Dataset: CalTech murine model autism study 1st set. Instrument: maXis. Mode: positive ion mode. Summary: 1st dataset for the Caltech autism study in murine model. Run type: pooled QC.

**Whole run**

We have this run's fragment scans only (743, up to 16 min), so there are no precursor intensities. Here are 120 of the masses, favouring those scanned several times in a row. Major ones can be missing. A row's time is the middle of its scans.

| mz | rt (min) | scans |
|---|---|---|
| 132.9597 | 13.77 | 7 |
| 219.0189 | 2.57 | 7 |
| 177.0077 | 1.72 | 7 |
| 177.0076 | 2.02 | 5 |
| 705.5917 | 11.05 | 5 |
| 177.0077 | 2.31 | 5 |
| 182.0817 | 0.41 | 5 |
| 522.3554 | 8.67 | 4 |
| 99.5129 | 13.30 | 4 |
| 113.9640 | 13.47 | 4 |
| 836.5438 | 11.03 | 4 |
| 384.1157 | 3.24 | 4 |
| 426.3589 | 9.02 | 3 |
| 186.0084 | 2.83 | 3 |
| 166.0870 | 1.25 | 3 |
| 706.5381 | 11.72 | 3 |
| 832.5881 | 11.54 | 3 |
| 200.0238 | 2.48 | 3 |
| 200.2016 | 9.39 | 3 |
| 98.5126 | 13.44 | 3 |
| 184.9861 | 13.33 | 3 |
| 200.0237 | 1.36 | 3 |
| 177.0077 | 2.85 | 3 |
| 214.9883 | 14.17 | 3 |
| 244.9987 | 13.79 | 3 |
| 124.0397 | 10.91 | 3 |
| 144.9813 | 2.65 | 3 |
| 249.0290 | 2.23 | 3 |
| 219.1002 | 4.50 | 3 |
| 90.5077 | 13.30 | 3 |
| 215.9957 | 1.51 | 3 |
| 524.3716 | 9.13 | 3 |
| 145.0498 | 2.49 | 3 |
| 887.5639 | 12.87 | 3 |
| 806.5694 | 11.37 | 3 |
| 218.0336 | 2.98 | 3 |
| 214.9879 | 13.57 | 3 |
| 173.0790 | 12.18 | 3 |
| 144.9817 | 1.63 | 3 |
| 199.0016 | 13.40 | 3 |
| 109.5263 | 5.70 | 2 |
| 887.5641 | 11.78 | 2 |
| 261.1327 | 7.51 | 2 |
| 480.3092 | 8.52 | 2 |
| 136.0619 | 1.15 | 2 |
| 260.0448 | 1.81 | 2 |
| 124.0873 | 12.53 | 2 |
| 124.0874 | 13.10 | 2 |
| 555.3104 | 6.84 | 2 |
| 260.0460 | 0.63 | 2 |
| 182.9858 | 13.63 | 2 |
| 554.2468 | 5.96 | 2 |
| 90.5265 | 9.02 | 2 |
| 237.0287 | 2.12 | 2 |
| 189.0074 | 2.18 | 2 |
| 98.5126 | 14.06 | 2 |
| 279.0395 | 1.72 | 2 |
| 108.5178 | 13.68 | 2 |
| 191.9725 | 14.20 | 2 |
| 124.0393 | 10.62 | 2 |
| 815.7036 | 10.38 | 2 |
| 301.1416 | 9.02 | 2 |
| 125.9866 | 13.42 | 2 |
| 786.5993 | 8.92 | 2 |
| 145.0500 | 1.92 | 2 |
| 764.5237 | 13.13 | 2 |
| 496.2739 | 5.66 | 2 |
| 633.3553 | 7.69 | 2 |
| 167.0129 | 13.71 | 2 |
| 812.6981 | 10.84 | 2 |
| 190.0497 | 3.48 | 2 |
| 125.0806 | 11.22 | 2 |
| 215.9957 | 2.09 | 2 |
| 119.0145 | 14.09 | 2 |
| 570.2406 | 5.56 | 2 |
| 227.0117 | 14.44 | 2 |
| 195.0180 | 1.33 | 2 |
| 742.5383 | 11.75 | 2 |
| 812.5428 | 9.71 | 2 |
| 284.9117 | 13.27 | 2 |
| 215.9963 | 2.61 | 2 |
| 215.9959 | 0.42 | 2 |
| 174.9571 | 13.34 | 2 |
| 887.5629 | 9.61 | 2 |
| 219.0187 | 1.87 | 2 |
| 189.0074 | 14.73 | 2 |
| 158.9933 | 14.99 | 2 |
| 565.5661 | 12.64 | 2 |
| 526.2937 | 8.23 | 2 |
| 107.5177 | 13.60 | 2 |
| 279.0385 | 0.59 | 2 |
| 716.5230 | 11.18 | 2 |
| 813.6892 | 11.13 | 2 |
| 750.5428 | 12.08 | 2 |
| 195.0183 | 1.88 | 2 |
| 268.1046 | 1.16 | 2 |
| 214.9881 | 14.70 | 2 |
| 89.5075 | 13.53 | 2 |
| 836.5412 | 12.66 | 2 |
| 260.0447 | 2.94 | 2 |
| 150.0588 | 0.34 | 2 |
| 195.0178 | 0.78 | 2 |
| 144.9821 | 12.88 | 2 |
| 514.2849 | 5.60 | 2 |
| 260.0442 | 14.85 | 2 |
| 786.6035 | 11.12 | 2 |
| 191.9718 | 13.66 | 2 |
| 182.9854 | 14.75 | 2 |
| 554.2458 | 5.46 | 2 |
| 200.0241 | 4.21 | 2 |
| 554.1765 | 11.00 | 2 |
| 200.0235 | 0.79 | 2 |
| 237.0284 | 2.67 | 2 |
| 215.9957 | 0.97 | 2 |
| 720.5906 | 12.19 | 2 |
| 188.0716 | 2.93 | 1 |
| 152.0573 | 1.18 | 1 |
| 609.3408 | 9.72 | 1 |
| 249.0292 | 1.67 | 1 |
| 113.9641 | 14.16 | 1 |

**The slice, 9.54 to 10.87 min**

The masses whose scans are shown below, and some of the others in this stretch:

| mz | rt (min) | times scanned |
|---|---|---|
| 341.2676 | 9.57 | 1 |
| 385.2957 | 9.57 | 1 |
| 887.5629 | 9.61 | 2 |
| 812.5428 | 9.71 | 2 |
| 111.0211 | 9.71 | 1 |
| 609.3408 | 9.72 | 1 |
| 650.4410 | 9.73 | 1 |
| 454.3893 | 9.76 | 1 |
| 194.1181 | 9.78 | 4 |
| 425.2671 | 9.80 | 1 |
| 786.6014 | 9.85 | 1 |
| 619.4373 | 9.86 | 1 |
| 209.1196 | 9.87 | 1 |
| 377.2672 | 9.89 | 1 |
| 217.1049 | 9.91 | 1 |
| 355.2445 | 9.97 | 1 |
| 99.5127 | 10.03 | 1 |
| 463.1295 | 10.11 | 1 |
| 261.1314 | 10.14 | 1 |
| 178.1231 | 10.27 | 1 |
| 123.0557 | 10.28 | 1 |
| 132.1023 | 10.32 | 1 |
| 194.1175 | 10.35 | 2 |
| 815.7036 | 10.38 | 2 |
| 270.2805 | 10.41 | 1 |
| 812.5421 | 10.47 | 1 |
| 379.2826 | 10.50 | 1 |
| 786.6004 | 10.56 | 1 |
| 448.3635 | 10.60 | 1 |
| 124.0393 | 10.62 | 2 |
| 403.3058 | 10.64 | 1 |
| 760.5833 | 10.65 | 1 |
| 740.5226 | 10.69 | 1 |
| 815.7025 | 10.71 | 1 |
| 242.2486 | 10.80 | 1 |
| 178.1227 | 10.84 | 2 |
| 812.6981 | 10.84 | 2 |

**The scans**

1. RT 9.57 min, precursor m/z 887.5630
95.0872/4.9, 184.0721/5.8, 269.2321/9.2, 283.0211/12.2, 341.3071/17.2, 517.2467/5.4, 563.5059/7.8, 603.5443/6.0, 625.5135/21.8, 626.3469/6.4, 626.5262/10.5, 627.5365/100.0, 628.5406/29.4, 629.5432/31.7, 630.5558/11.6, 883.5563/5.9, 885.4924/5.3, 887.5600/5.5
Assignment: Likely formula C47H83O13P ([M+H]+, ion C47H84O13P+).
Assigned peaks:
  626.5262 C41H70O4+•
  627.5365 C41H71O4+
  630.5558 C41H74O4+•
  887.5600 C47H84O13P+ (precursor)

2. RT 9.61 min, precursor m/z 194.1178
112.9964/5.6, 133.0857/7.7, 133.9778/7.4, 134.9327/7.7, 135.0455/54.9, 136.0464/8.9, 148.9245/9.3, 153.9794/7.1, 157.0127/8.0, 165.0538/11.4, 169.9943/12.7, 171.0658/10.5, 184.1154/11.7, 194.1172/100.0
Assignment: Tentative composition C11H16NO2+.

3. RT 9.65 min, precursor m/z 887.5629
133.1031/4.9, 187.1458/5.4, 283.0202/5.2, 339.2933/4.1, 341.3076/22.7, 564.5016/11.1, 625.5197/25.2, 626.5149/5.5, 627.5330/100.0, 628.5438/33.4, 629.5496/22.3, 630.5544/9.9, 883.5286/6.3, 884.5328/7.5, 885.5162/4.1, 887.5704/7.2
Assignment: Probably PI 38:4, C47H83O13P, as [M+H]+.
Assigned peaks:
  283.0202 C8H12O9P+
  625.5197 C41H69O4+
  627.5330 C41H71O4+
  628.5438 C41H72O4+•
  629.5496 C41H73O4+
  887.5704 C47H84O13P+ (precursor)

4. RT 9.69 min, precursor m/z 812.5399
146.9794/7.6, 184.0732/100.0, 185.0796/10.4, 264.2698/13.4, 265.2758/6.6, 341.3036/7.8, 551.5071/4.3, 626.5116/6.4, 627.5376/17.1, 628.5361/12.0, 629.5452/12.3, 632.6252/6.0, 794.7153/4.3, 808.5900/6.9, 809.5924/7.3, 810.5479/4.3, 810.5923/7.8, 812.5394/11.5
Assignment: Likely formula C44H78NO10P ([M+H]+, ion C44H79NO10P+).
Assigned peaks:
  184.0732 C5H15NO4P+
  185.0796 C9H13O4+
  341.3036 C21H41O3+
  628.5361 C37H75NO4P+ (C7H4O6 lost)
  629.5452 C41H73O4+ (C3H6NO6P lost)
  812.5394 C44H79NO10P+ (precursor)

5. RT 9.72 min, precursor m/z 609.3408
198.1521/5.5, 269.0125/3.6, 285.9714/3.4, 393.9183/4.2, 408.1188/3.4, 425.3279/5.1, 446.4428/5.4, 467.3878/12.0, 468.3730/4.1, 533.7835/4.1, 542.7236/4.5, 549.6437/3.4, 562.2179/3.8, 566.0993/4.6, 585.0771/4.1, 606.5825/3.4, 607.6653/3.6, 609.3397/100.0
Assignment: Tentative composition C34H50NaO8+. Another ion of the same compound would help confirm this.

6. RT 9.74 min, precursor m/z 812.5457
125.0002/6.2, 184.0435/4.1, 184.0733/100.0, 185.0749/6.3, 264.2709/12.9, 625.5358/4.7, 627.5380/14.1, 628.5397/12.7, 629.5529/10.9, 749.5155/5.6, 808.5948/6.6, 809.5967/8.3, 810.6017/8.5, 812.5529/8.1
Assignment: Tentatively the lipid PS 38:4 (C44H78NO10P, [M+H]+).
Assigned peaks:
  125.0002 C2H6O4P+
  184.0435 C4H10NO7+
  184.0733 C5H15NO4P+
  625.5358 C38H73O6+ (C6H6NO4P lost)
  628.5397 C37H75NO4P+ (C7H4O6 lost)

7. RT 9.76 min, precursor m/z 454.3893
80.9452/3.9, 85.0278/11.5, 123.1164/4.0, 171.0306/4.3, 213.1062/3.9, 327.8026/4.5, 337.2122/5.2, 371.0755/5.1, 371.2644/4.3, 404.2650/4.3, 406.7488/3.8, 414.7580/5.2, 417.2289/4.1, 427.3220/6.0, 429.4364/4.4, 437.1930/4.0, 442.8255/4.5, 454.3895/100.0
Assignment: Composition C27H52NO4+; not identified further. This scan alone may not settle the call.

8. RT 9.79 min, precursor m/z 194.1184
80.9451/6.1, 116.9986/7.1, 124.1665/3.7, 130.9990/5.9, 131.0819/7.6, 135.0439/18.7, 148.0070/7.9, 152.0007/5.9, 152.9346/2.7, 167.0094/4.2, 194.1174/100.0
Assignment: Tentative composition C11H16NO2+. This scan alone may not settle the call.

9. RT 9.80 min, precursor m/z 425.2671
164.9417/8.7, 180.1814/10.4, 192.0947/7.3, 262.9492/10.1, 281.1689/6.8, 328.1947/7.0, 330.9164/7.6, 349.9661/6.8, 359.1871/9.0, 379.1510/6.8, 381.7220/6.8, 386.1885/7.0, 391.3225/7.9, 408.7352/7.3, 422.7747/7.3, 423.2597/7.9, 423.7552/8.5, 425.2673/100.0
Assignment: Tentative composition C25H38NaO4+. Another ion of the same compound would help confirm this.

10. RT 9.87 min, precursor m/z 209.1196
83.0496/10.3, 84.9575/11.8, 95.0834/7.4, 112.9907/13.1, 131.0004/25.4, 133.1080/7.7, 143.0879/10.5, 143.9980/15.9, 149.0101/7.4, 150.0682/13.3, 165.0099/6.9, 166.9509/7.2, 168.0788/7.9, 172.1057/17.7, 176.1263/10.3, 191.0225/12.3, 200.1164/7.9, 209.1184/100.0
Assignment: No formula scored well. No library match.

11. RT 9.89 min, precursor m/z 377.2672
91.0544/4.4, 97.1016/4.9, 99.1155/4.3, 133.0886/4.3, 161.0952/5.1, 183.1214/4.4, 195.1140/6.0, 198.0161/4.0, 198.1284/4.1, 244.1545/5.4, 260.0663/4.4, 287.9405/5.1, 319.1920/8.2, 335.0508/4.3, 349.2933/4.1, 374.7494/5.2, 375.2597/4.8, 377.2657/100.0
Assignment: Tentative composition C21H38NaO4+. Another ion of the same compound would help confirm this.

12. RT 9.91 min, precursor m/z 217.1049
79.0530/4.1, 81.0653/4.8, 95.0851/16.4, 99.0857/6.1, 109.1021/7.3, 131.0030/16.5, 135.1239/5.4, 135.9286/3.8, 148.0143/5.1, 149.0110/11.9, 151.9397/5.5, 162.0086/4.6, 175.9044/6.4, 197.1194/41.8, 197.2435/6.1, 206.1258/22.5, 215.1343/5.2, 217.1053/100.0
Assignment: No formula scored well. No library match.

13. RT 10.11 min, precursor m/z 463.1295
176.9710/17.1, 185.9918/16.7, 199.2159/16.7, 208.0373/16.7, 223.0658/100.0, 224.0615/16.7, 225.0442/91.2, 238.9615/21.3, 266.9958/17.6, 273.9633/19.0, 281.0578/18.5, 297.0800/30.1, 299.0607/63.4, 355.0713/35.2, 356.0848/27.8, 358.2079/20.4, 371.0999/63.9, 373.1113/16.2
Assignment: Reads as siloxane background ion.

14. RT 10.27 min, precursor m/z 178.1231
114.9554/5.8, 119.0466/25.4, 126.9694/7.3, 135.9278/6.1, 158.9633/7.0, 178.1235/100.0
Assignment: Composition C11H16NO+; not identified further. This scan alone may not settle the call.

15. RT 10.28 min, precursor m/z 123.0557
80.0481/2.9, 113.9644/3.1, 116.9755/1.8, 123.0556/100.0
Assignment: Composition C6H7N2O+; not identified further. This scan alone may not settle the call.

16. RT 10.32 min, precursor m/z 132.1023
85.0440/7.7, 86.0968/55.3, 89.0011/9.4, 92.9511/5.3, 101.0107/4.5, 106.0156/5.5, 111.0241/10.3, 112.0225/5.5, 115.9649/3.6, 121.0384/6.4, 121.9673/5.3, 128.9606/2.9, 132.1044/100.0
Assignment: Losses from the precursor: CH2O2 to 86.0968. Ranked ion formulas (unconfirmed): C6H14NO2+ 0.11. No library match.

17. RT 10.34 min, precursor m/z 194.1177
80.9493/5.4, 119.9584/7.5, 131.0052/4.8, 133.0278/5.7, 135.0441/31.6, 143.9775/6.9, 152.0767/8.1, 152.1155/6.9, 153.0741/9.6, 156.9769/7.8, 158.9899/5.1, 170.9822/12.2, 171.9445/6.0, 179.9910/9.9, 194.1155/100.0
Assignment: Tentative composition C11H16NO2+.

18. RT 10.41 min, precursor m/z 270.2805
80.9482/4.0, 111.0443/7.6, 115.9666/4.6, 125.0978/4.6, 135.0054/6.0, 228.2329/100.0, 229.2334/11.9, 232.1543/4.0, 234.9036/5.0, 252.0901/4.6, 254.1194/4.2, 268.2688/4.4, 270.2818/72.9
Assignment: Losses from the precursor: C3H6 to 228.2329. Ranked ion formulas (unconfirmed): C17H36NO+ 0.09. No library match.

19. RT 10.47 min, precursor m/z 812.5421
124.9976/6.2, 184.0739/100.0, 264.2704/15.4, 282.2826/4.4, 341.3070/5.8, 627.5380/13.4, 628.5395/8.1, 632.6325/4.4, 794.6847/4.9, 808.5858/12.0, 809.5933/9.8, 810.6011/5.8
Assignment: Likely formula C44H78NO10P ([M+H]+, ion C44H79NO10P+).
Assigned peaks:
  628.5395 C37H75NO4P+ (C7H4O6 lost)

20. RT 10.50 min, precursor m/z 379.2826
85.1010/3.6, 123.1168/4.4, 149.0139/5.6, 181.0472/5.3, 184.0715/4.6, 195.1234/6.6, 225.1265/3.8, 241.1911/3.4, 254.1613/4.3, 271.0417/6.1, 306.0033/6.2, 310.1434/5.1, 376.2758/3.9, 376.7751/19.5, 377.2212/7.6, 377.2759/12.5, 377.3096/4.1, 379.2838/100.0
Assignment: No formula scored well. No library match.

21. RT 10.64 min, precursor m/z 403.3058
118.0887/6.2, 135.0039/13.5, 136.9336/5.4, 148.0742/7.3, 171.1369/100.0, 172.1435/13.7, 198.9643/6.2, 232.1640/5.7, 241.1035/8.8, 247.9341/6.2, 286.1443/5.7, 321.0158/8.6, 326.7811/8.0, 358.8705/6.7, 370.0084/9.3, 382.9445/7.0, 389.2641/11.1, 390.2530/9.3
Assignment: [M+H]+ of C22H42O6; a weak lead is Triethylene glycol bis(2-ethylhexanoate), CCCCC(CC)C(=O)OCCOCCOCCOC(=O)C(CC)CCCC or something close to it.
Assigned peaks:
  171.1369 C10H19O2+
Candidates for C22H42O6 [M+H]+, with the chance of each:
  Triethylene glycol bis(2-ethylhexanoate), CCCCC(CC)C(=O)OCCOCCOCCOC(=O)C(CC)CCCC, p=20%
  other, p=80%

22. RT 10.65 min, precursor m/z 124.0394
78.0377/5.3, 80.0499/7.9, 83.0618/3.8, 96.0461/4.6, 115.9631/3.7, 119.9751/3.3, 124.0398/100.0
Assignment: Tentative composition C6H6NO2+. This scan alone may not settle the call.

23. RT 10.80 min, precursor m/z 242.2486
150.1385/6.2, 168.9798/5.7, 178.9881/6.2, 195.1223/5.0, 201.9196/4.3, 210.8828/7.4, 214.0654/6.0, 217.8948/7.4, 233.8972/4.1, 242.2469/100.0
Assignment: Tentative composition C15H32NO+. This scan alone may not settle the call.

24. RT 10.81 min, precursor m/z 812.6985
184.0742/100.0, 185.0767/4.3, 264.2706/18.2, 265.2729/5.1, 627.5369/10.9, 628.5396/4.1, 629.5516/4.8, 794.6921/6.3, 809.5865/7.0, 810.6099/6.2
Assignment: No formula scored well. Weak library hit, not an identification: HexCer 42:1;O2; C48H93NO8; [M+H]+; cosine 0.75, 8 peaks.

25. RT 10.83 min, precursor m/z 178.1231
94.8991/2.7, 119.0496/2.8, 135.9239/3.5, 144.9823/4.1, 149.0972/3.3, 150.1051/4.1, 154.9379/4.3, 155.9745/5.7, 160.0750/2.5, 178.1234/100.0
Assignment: Tentative composition C11H16NO+. This scan alone may not settle the call.

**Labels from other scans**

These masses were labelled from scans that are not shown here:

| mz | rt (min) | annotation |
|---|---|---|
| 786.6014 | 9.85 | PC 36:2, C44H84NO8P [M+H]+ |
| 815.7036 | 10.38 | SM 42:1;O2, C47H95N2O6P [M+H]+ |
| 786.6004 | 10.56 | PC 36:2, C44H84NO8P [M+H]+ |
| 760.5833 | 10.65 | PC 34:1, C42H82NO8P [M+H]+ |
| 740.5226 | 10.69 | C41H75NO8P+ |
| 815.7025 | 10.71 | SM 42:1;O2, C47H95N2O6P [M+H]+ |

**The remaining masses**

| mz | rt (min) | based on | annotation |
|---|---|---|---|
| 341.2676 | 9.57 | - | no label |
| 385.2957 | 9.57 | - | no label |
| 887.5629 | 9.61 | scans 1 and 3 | likely PI 38:4, C47H83O13P [M+H]+ |
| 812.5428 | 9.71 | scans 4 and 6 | tentatively PS 38:4, C44H78NO10P [M+H]+ |
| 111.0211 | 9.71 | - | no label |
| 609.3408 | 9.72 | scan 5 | tentatively C34H50NaO8+ |
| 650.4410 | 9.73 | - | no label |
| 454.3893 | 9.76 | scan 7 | probably C27H52NO4+ |
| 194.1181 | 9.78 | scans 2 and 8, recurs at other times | tentatively C11H16NO2+ (perhaps background, or a peak's tail) |
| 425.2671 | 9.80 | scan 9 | tentatively C25H38NaO4+ |
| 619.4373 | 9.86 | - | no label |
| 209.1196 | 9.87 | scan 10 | no label |
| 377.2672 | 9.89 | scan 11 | tentatively C21H38NaO4+ |
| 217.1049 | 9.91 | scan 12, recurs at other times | no label (perhaps background, or a peak's tail) |
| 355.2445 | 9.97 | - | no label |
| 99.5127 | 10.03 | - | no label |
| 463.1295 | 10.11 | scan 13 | probably a siloxane background ion |
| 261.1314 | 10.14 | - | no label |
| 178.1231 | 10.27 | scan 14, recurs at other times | probably C11H16NO+ (perhaps background, or a peak's tail) |
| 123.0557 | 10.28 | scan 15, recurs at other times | probably C6H7N2O+ (perhaps background, or a peak's tail) |
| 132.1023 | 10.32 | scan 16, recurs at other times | no label (perhaps background, or a peak's tail) |
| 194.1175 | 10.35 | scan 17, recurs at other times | tentatively C11H16NO2+ (perhaps background, or a peak's tail) |
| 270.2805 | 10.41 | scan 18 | no label |
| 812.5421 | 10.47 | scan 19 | probably C44H78NO10P [M+H]+ |
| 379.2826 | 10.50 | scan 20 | no label |
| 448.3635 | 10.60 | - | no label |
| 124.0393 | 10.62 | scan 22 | tentatively C6H6NO2+ |
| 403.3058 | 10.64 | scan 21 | tentatively Triethylene glycol bis(2-ethylhexanoate) or an isomer, C22H42O6 [M+H]+, usually a lab contaminant |
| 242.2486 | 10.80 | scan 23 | tentatively C15H32NO+ |
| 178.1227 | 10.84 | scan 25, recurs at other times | tentatively C11H16NO+ (perhaps background, or a peak's tail) |
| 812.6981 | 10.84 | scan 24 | no label |